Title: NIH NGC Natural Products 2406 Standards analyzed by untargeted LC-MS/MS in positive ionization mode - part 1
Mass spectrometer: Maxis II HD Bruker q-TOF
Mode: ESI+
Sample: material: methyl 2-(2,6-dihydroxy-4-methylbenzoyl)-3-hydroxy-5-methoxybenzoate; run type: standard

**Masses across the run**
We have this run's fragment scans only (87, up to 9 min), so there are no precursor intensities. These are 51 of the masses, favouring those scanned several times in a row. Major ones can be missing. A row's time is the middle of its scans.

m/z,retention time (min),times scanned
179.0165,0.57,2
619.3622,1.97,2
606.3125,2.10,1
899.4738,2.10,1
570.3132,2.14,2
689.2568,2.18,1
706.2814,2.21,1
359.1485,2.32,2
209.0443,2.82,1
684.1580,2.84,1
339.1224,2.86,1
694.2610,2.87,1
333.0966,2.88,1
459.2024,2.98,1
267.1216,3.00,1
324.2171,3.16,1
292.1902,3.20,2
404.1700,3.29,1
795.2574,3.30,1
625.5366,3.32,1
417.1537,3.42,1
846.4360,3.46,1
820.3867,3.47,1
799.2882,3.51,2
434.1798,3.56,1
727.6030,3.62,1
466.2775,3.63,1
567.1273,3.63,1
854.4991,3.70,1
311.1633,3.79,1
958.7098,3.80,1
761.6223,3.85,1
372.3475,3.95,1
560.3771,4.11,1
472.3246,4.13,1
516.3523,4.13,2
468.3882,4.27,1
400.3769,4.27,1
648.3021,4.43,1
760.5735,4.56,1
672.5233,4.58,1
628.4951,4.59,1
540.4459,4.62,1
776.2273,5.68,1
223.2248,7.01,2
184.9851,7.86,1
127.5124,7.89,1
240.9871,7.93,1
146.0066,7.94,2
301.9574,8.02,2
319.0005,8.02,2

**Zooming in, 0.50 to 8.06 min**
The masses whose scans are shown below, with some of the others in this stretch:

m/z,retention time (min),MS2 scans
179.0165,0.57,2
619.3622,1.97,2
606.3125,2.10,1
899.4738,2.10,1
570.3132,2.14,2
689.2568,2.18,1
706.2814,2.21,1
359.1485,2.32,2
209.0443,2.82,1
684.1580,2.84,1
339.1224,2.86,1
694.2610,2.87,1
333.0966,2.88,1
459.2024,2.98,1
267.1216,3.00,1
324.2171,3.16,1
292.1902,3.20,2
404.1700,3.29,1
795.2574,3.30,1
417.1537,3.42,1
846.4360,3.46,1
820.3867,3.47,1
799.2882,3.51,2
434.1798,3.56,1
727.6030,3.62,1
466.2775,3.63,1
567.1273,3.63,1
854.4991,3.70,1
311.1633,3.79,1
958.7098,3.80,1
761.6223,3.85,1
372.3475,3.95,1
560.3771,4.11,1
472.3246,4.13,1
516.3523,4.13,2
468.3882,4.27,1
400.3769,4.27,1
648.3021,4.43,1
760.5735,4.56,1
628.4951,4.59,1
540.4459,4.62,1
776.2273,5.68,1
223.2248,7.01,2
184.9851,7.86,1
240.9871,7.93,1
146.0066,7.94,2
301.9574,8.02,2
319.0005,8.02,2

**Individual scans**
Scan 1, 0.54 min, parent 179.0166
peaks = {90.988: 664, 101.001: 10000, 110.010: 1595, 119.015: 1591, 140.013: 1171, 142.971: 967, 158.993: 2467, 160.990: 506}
Best ion formula, uncertain: C4H12NaO2S2+. A better scan would help confirm this.
Assigned peaks:
- 101.001: C2H6NaOS+ (loss of C2H6OS)

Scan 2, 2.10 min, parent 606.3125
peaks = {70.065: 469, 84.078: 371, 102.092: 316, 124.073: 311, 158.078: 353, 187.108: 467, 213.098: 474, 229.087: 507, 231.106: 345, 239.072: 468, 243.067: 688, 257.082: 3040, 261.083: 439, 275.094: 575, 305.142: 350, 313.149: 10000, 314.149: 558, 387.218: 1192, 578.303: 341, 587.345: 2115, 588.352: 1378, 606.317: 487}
Best ion formula, uncertain: C27H45N5NaO9+. Another ion of the same compound would help confirm this.
Assigned peaks:
- 606.317: C27H45N5NaO9+ precursor
- 229.087: C14H13O3+
- 70.065: C4H8N+

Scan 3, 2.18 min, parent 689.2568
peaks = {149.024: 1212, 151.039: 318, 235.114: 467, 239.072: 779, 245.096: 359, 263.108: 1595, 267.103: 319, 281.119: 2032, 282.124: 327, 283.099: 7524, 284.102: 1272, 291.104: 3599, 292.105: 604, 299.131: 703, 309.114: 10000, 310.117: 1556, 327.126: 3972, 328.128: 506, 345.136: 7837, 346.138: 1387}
Best ion formula, uncertain: C38H41O12+.
Assigned peaks:
- 309.114: C19H17O4+
- 291.104: C19H15O3+
- 283.099: C17H15O4+
- 281.119: C18H17O3+
- 263.108: C18H15O2+
- 239.072: C15H11O3+
- 235.114: C17H15O+
- 149.024: C8H5O3+

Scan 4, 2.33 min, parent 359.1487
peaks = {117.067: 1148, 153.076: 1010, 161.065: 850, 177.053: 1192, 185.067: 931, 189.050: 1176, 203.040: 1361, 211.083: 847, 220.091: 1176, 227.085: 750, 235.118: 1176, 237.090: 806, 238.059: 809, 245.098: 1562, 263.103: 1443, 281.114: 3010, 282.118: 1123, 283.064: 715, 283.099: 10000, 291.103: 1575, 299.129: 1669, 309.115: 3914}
Best ion formula, uncertain: C20H23O6+.
Assigned peaks:
- 309.115: C19H17O4+
- 299.129: C18H19O4+ (loss of C2H4O2)
- 291.103: C19H15O3+
- 283.099: C17H15O4+ (loss of C3H8O2)
- 281.114: C18H17O3+ (loss of C2H6O3)
- 245.098: C18H13O+
- 237.090: C16H13O2+
- 227.085: C18H11+
- 177.053: C10H9O3+
- 153.076: C5H13O5+

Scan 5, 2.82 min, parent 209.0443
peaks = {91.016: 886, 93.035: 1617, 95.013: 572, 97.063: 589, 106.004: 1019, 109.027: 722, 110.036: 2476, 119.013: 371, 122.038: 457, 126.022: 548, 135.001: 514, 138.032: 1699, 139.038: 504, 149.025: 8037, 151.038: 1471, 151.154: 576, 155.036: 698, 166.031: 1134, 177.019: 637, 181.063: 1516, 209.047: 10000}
Best ion formula, uncertain: C10H9O5+.
Assigned peaks:
- 209.047: C10H9O5+ precursor
- 177.019: C9H5O4+ (loss of CH4O)
- 155.036: C7H7O4+ (loss of C3H2O)
- 151.038: C8H7O3+ (loss of C2H2O2)
- 149.025: C8H5O3+ (loss of C2H4O2)
- 109.027: C6H5O2+
- 95.013: C5H3O2+
- 93.035: C6H5O+

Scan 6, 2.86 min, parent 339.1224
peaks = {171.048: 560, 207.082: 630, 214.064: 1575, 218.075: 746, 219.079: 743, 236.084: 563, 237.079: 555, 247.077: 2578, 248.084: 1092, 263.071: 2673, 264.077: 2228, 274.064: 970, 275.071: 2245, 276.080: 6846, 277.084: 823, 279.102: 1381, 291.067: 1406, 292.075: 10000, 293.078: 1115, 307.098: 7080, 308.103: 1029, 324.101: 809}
[M+H]+ of C20H18O5: Terphenyllin, COc1cc(-c2ccc(O)cc2)c(OC)c(O)c1-c1ccc(O)cc1, or an isomer much like it. Likely class: Benzene and substituted derivatives.
Candidates for C20H18O5 [M+H]+, with the chance of each:
- Terphenyllin, COc1cc(-c2ccc(O)cc2)c(OC)c(O)c1-c1ccc(O)cc1 (0.43)
- other (0.57)
Assigned peaks:
- 307.098: C19H15O4+ (loss of CH4O)
- 291.067: C18H11O4+
- 279.102: C18H15O3+ (loss of C2H4O2)
- 275.071: C18H11O3+
- 263.071: C17H11O3+ (loss of C3H8O2)
- 247.077: C17H11O2+ (loss of C3H8O3)
- 219.079: C16H11O+
- 207.082: C15H11O+

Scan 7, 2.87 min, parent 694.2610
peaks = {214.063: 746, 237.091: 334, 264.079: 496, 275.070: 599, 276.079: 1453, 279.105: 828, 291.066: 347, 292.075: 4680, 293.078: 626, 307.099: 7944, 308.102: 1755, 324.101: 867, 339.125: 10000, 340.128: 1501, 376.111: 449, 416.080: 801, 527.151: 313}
Comes out with scan 6, and together they fit one molecule, C20H18O5, as [M+H]+ there and [2M+NH4]+ here. [2M+NH4]+ of C20H18O5; probably Terphenyllin, COc1cc(-c2ccc(O)cc2)c(OC)c(O)c1-c1ccc(O)cc1 or a near isomer. Another ion of the same compound would help confirm this.
Assigned peaks:
- 416.080: C23H14NO7+
- 324.101: C22H14NO2+
- 307.099: C19H15O4+
- 275.070: C18H11O3+

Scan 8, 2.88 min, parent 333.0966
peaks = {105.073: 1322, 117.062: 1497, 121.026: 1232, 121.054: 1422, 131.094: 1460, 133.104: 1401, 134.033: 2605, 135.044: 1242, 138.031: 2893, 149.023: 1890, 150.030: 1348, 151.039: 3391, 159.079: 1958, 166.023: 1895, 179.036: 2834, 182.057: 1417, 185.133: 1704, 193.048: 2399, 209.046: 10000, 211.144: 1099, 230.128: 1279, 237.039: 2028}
[M+H]+ of C17H16O7; a weak lead is sulochrin, COC(=O)c1cc(O)cc(OC)c1C(=O)c1c(O)cc(C)cc1O or something close to it.
Candidates for C17H16O7 [M+H]+, with the chance of each:
- sulochrin, COC(=O)c1cc(O)cc(OC)c1C(=O)c1c(O)cc(C)cc1O (0.46)
- COC(=O)c1cc(OC)cc(O)c1C(=O)c1c(O)cc(C)cc1O (0.36)
- COC(=O)c1cc(O)cc(OC)c1C(=O)c1c(O)ccc(C)c1O (0.05)
- other (0.13)
Assigned peaks:
- 237.039: C11H9O6+ (loss of C6H8O)
- 209.046: C10H9O5+
- 193.048: C10H9O4+
- 179.036: C9H7O4+
- 159.079: C11H11O+
- 151.039: C8H7O3+
- 149.023: C8H5O3+
- 135.044: C8H7O2+

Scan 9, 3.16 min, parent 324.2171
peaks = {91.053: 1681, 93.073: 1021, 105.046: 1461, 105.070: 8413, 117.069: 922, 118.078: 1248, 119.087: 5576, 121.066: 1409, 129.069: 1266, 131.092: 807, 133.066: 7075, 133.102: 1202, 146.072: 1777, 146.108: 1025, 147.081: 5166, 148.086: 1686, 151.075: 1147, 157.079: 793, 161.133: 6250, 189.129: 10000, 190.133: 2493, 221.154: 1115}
Best ion formula, uncertain: C18H30NO4+.
Assigned peaks:
- 221.154: C14H21O2+
- 189.129: C13H17O+
- 161.133: C12H17+
- 151.075: C9H11O2+
- 147.081: C10H11O+
- 133.102: C10H13+
- 133.066: C9H9O+
- 129.069: C10H9+
- 121.066: C8H9O+
- 119.087: C9H11+
- 117.069: C9H9+
- 105.070: C8H9+
- 91.053: C7H7+

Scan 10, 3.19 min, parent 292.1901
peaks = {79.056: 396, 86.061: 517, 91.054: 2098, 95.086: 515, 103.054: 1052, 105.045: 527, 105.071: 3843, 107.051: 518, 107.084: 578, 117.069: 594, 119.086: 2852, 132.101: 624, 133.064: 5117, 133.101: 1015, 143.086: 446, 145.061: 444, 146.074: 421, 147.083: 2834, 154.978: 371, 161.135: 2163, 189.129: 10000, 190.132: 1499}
The ion is C17H26NO3+.
Assigned peaks:
- 189.129: C13H17O+
- 143.086: C11H11+
- 133.101: C10H13+
- 133.064: C9H9O+
- 132.101: C6H14NO2+
- 119.086: C9H11+
- 117.069: C9H9+
- 107.084: C8H11+
- 107.051: C7H7O+
- 105.071: C8H9+
- 103.054: C8H7+
- 95.086: C7H11+
- 91.054: C7H7+
- 86.061: C4H8NO+

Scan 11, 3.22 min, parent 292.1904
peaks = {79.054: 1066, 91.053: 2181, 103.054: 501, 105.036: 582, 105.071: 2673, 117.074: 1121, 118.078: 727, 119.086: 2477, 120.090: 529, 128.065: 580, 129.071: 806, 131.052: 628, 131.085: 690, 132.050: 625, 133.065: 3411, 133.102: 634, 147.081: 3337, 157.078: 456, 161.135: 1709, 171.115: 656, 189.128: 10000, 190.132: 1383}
The ion is C17H26NO3+.
Assigned peaks:
- 189.128: C13H17O+
- 171.115: C13H15+
- 147.081: C10H11O+
- 133.102: C10H13+
- 133.065: C9H9O+
- 131.085: C10H11+
- 129.071: C10H9+
- 119.086: C9H11+
- 105.071: C8H9+
- 103.054: C8H7+
- 91.053: C7H7+
- 79.054: C6H7+

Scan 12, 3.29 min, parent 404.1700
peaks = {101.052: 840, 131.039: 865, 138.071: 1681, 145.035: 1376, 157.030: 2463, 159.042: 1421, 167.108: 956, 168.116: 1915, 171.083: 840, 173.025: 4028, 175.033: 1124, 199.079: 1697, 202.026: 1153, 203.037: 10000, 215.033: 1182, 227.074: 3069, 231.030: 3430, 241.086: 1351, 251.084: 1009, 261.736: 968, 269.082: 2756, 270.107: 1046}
The ion is C21H26NO7+.
Assigned peaks:
- 269.082: C16H13O4+
- 241.086: C15H13O3+
- 231.030: C12H7O5+
- 215.033: C12H7O4+
- 199.079: C6H15O7+
- 167.108: C10H15O2+
- 159.042: C10H7O2+

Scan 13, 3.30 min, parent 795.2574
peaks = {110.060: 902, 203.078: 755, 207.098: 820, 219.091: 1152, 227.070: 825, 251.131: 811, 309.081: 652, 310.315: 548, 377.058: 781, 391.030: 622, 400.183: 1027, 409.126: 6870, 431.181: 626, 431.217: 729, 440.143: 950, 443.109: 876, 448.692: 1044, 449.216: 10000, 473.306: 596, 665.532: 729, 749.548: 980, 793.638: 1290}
Best ion formula, uncertain: C42H44NaO14+. A better scan would help confirm this.
Assigned peaks:
- 207.098: C10H16NaO3+

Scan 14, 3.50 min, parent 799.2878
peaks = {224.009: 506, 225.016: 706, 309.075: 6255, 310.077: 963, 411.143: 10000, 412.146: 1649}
The ion is C42H48NaO14+. Likely class: Coumarins and derivatives.
Candidates for C21H24O7 [2M+Na]+, with the chance of each:
- Heraclenol 2'-(3-methylbutanoate), CC(C)CC(=O)OC(COc1c2occc2cc2ccc(=O)oc12)C(C)(C)O (0.07)
- CC(C)CC(=O)OC(C)(C)C(O)COc1c2occc2cc2ccc(=O)oc12 (in silico) (0.03)
- other (0.90)

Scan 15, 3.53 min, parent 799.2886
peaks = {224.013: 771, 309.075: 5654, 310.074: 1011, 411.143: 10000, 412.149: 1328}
The ion is C42H48NaO14+.
Candidates for C21H24O7 [2M+Na]+, with the chance of each:
- Heraclenol 2'-(3-methylbutanoate), CC(C)CC(=O)OC(COc1c2occc2cc2ccc(=O)oc12)C(C)(C)O (0.07)
- CC(C)CC(=O)OC(C)(C)C(O)COc1c2occc2cc2ccc(=O)oc12 (in silico) (0.03)
- other (0.90)

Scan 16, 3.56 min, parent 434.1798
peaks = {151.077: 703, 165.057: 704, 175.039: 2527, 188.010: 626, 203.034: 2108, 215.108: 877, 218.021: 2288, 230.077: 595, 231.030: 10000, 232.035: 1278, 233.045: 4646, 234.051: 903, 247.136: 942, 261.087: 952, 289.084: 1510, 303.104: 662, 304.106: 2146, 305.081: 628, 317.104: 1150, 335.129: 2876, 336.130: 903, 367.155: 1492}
The ion is C22H28NO8+.
Assigned peaks:
- 335.129: C21H19O4+
- 305.081: C19H13O4+
- 304.106: C12H18NO8+
- 303.104: C20H15O3+
- 289.084: C19H13O3+
- 233.045: C12H9O5+
- 231.030: C12H7O5+
- 215.108: C14H15O2+
- 203.034: C11H7O4+
- 175.039: C10H7O3+
- 151.077: C9H11O2+

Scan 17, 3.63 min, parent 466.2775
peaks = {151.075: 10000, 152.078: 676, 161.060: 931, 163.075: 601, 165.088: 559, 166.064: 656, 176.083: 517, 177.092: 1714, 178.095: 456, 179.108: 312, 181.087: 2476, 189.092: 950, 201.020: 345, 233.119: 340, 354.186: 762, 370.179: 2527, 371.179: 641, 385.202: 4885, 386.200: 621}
Tentatively COCC(Cc1ccc(OC)c(OC)c1)C(COC)Cc1cc(OC)c(OC)c(OC)c1 (C25H36O7, [M+NH4]+).
Candidates for C25H36O7 [M+NH4]+, with the chance of each:
- COCC(Cc1ccc(OC)c(OC)c1)C(COC)Cc1cc(OC)c(OC)c(OC)c1 (0.63)
- other (0.37)
Assigned peaks:
- 386.200: C22H28NO5+
- 385.202: C23H29O5+
- 189.092: C12H13O2+
- 181.087: C10H13O3+
- 177.092: C11H13O2+
- 166.064: C12H8N+
- 163.075: C10H11O2+
- 161.060: C10H9O2+
- 151.075: C9H11O2+

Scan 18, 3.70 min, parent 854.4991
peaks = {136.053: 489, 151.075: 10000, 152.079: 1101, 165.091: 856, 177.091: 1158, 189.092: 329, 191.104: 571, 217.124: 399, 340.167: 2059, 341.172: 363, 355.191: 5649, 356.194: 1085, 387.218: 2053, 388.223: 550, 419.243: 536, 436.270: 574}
The ion is C48H72NO12+.
Assigned peaks:
- 436.270: C24H38NO6+
- 419.243: C24H35O6+
- 387.218: C23H31O5+
- 355.191: C22H27O4+
- 340.167: C24H22NO+
- 177.091: C11H13O2+
- 165.091: C10H13O2+
- 151.075: C9H11O2+

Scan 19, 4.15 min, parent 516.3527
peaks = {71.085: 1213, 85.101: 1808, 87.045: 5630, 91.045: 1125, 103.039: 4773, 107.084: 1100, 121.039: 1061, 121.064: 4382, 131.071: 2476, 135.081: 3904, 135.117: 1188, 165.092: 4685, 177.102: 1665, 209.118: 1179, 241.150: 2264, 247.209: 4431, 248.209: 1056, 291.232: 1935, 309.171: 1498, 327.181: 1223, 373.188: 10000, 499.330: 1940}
[M+NH4]+ of C27H46O8; a weak lead is CCCCCCCCCc1ccc(OCCOCCOCCOCCOCCOCC(=O)O)cc1 or something close to it. A better scan would help confirm this.
Candidates for C27H46O8 [M+NH4]+, with the chance of each:
- CCCCCCCCCc1ccc(OCCOCCOCCOCCOCCOCC(=O)O)cc1 (0.34)
- CCC(C)CCC(CC)c1ccc(OCCOCCOCCOCCOCCOCC(=O)O)cc1 (0.07)
- other (0.59)
Assigned peaks:
- 499.330: C27H47O8+ (loss of NH3)
- 373.188: C18H29O8+
- 327.181: C17H27O6+
- 291.232: C19H31O2+
- 209.118: C12H17O3+
- 165.092: C10H13O2+
- 135.117: C10H15+
- 135.081: C9H11O+
- 131.071: C6H11O3+
- 121.064: C8H9O+
- 103.039: C4H7O3+
- 87.045: C4H7O2+
- 85.101: C6H13+
- 71.085: C5H11+

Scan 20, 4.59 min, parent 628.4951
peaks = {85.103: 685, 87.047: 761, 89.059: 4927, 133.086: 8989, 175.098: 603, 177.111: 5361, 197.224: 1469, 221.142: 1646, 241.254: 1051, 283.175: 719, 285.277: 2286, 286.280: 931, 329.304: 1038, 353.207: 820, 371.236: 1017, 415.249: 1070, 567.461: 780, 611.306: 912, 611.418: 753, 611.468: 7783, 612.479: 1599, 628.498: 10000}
Likely formula C32H66O10 ([M+NH4]+, ion C32H70NO10+).
Candidates for C32H66O10 [M+NH4]+, with the chance of each:
- CCCCCCCCCCCCCCOCCOCCOCCOCCOCCOCCOCCOCCOCCO (0.47)
- other (0.53)
Assigned peaks:
- 628.498: C32H70NO10+ precursor
- 611.468: C32H67O10+ (loss of NH3)
- 415.249: C18H39O10+
- 329.304: C20H41O3+
- 285.277: C18H37O2+
- 283.175: C12H27O7+
- 241.254: C16H33O+
- 177.111: C8H17O4+
- 175.098: C8H15O4+
- 133.086: C6H13O3+
- 89.059: C4H9O2+

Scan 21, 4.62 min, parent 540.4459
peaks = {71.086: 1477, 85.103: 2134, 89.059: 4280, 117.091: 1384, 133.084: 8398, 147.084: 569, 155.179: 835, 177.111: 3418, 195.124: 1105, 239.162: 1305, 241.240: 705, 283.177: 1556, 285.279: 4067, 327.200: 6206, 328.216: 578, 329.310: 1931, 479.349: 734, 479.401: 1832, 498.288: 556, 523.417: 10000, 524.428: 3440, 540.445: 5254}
Likely formula C28H58O8 ([M+NH4]+, ion C28H62NO8+).
Candidates for C28H58O8 [M+NH4]+, with the chance of each:
- CCCCCCCCCCCCCCOCCOCCOCCOCCOCCOCCOCCO (0.52)
- other (0.48)
Assigned peaks:
- 540.445: C28H62NO8+ precursor
- 523.417: C28H59O8+ (loss of NH3)
- 327.200: C14H31O8+
- 285.279: C18H37O2+
- 239.162: C14H23O3+
- 195.124: C8H19O5+
- 155.179: C11H23+
- 117.091: C6H13O2+
- 71.086: C5H11+

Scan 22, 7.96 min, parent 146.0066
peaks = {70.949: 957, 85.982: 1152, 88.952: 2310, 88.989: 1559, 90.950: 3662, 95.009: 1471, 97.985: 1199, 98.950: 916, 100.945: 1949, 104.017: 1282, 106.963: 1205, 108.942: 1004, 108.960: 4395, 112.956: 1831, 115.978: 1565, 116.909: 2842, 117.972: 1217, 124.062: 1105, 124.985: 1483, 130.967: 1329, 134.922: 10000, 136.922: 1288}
Reads as inorganic or metal-containing ion. A better scan would help confirm this.

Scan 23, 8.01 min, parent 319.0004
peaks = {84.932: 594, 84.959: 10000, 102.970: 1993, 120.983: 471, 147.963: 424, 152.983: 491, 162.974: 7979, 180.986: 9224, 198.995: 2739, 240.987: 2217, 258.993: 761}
Reads as inorganic or metal-containing ion.

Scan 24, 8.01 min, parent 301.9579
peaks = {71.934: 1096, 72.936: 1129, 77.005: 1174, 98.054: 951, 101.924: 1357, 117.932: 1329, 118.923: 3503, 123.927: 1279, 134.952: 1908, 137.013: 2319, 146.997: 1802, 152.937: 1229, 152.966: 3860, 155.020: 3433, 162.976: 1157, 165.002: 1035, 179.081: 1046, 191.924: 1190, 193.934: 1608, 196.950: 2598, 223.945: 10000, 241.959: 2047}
Reads as inorganic or metal-containing ion. A better scan would help confirm this.

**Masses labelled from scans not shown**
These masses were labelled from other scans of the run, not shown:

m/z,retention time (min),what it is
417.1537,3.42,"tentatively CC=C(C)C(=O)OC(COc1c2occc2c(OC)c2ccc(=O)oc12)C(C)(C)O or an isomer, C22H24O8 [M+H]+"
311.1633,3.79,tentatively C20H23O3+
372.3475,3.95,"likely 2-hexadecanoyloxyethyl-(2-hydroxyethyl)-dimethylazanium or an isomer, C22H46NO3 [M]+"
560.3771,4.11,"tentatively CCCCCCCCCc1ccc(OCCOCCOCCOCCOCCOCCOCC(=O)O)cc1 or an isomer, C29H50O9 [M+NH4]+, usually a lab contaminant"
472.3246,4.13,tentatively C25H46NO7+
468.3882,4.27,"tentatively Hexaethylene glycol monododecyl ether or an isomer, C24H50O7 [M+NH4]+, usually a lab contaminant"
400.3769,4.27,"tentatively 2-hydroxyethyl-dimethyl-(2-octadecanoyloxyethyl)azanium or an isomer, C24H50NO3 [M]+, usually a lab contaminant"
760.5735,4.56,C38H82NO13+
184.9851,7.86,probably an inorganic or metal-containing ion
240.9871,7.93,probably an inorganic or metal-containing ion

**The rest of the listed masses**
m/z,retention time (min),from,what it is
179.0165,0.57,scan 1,tentatively C4H12NaO2S2+
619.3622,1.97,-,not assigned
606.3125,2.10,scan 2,tentatively C27H45N5NaO9+
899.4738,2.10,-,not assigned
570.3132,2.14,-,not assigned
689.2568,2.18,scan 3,tentatively C38H41O12+
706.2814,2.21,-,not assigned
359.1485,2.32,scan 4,tentatively C20H23O6+
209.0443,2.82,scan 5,tentatively C10H9O5+
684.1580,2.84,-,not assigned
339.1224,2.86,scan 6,"Terphenyllin or an isomer, C20H18O5 [M+H]+"
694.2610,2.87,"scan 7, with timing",probably [2M+NH4]+ of the molecule that gives 339.1224 (Terphenyllin or an isomer)
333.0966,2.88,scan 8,"tentatively sulochrin or an isomer, C17H16O7 [M+H]+"
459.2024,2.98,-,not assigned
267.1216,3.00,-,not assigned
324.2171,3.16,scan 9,tentatively C18H30NO4+
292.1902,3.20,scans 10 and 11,C17H26NO3+
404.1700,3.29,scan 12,C21H26NO7+
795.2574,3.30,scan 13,tentatively C42H44NaO14+
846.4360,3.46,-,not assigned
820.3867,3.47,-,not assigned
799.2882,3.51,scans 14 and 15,C42H48NaO14+
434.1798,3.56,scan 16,C22H28NO8+
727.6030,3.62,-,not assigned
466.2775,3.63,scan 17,"tentatively COCC(Cc1ccc(OC)c(OC)c1)C(COC)Cc1cc(OC)c(OC)c(OC)c1, C25H36O7 [M+NH4]+"
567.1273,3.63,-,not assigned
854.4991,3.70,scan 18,C48H72NO12+
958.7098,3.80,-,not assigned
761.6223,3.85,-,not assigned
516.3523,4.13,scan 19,"tentatively CCCCCCCCCc1ccc(OCCOCCOCCOCCOCCOCC(=O)O)cc1 or an isomer, C27H46O8 [M+NH4]+, usually a lab contaminant"
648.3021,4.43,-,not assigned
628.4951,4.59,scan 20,probably C32H66O10 [M+NH4]+
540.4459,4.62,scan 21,probably C28H58O8 [M+NH4]+
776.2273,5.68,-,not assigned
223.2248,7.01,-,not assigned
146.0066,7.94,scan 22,probably an inorganic or metal-containing ion
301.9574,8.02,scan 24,probably an inorganic or metal-containing ion
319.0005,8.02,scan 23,probably an inorganic or metal-containing ion

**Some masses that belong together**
- At 2.86 min, 2 masses probably come from one molecule, Terphenyllin or an isomer (C20H18O5): 339.1224 [M+H]+ and 694.2610 [2M+NH4]+.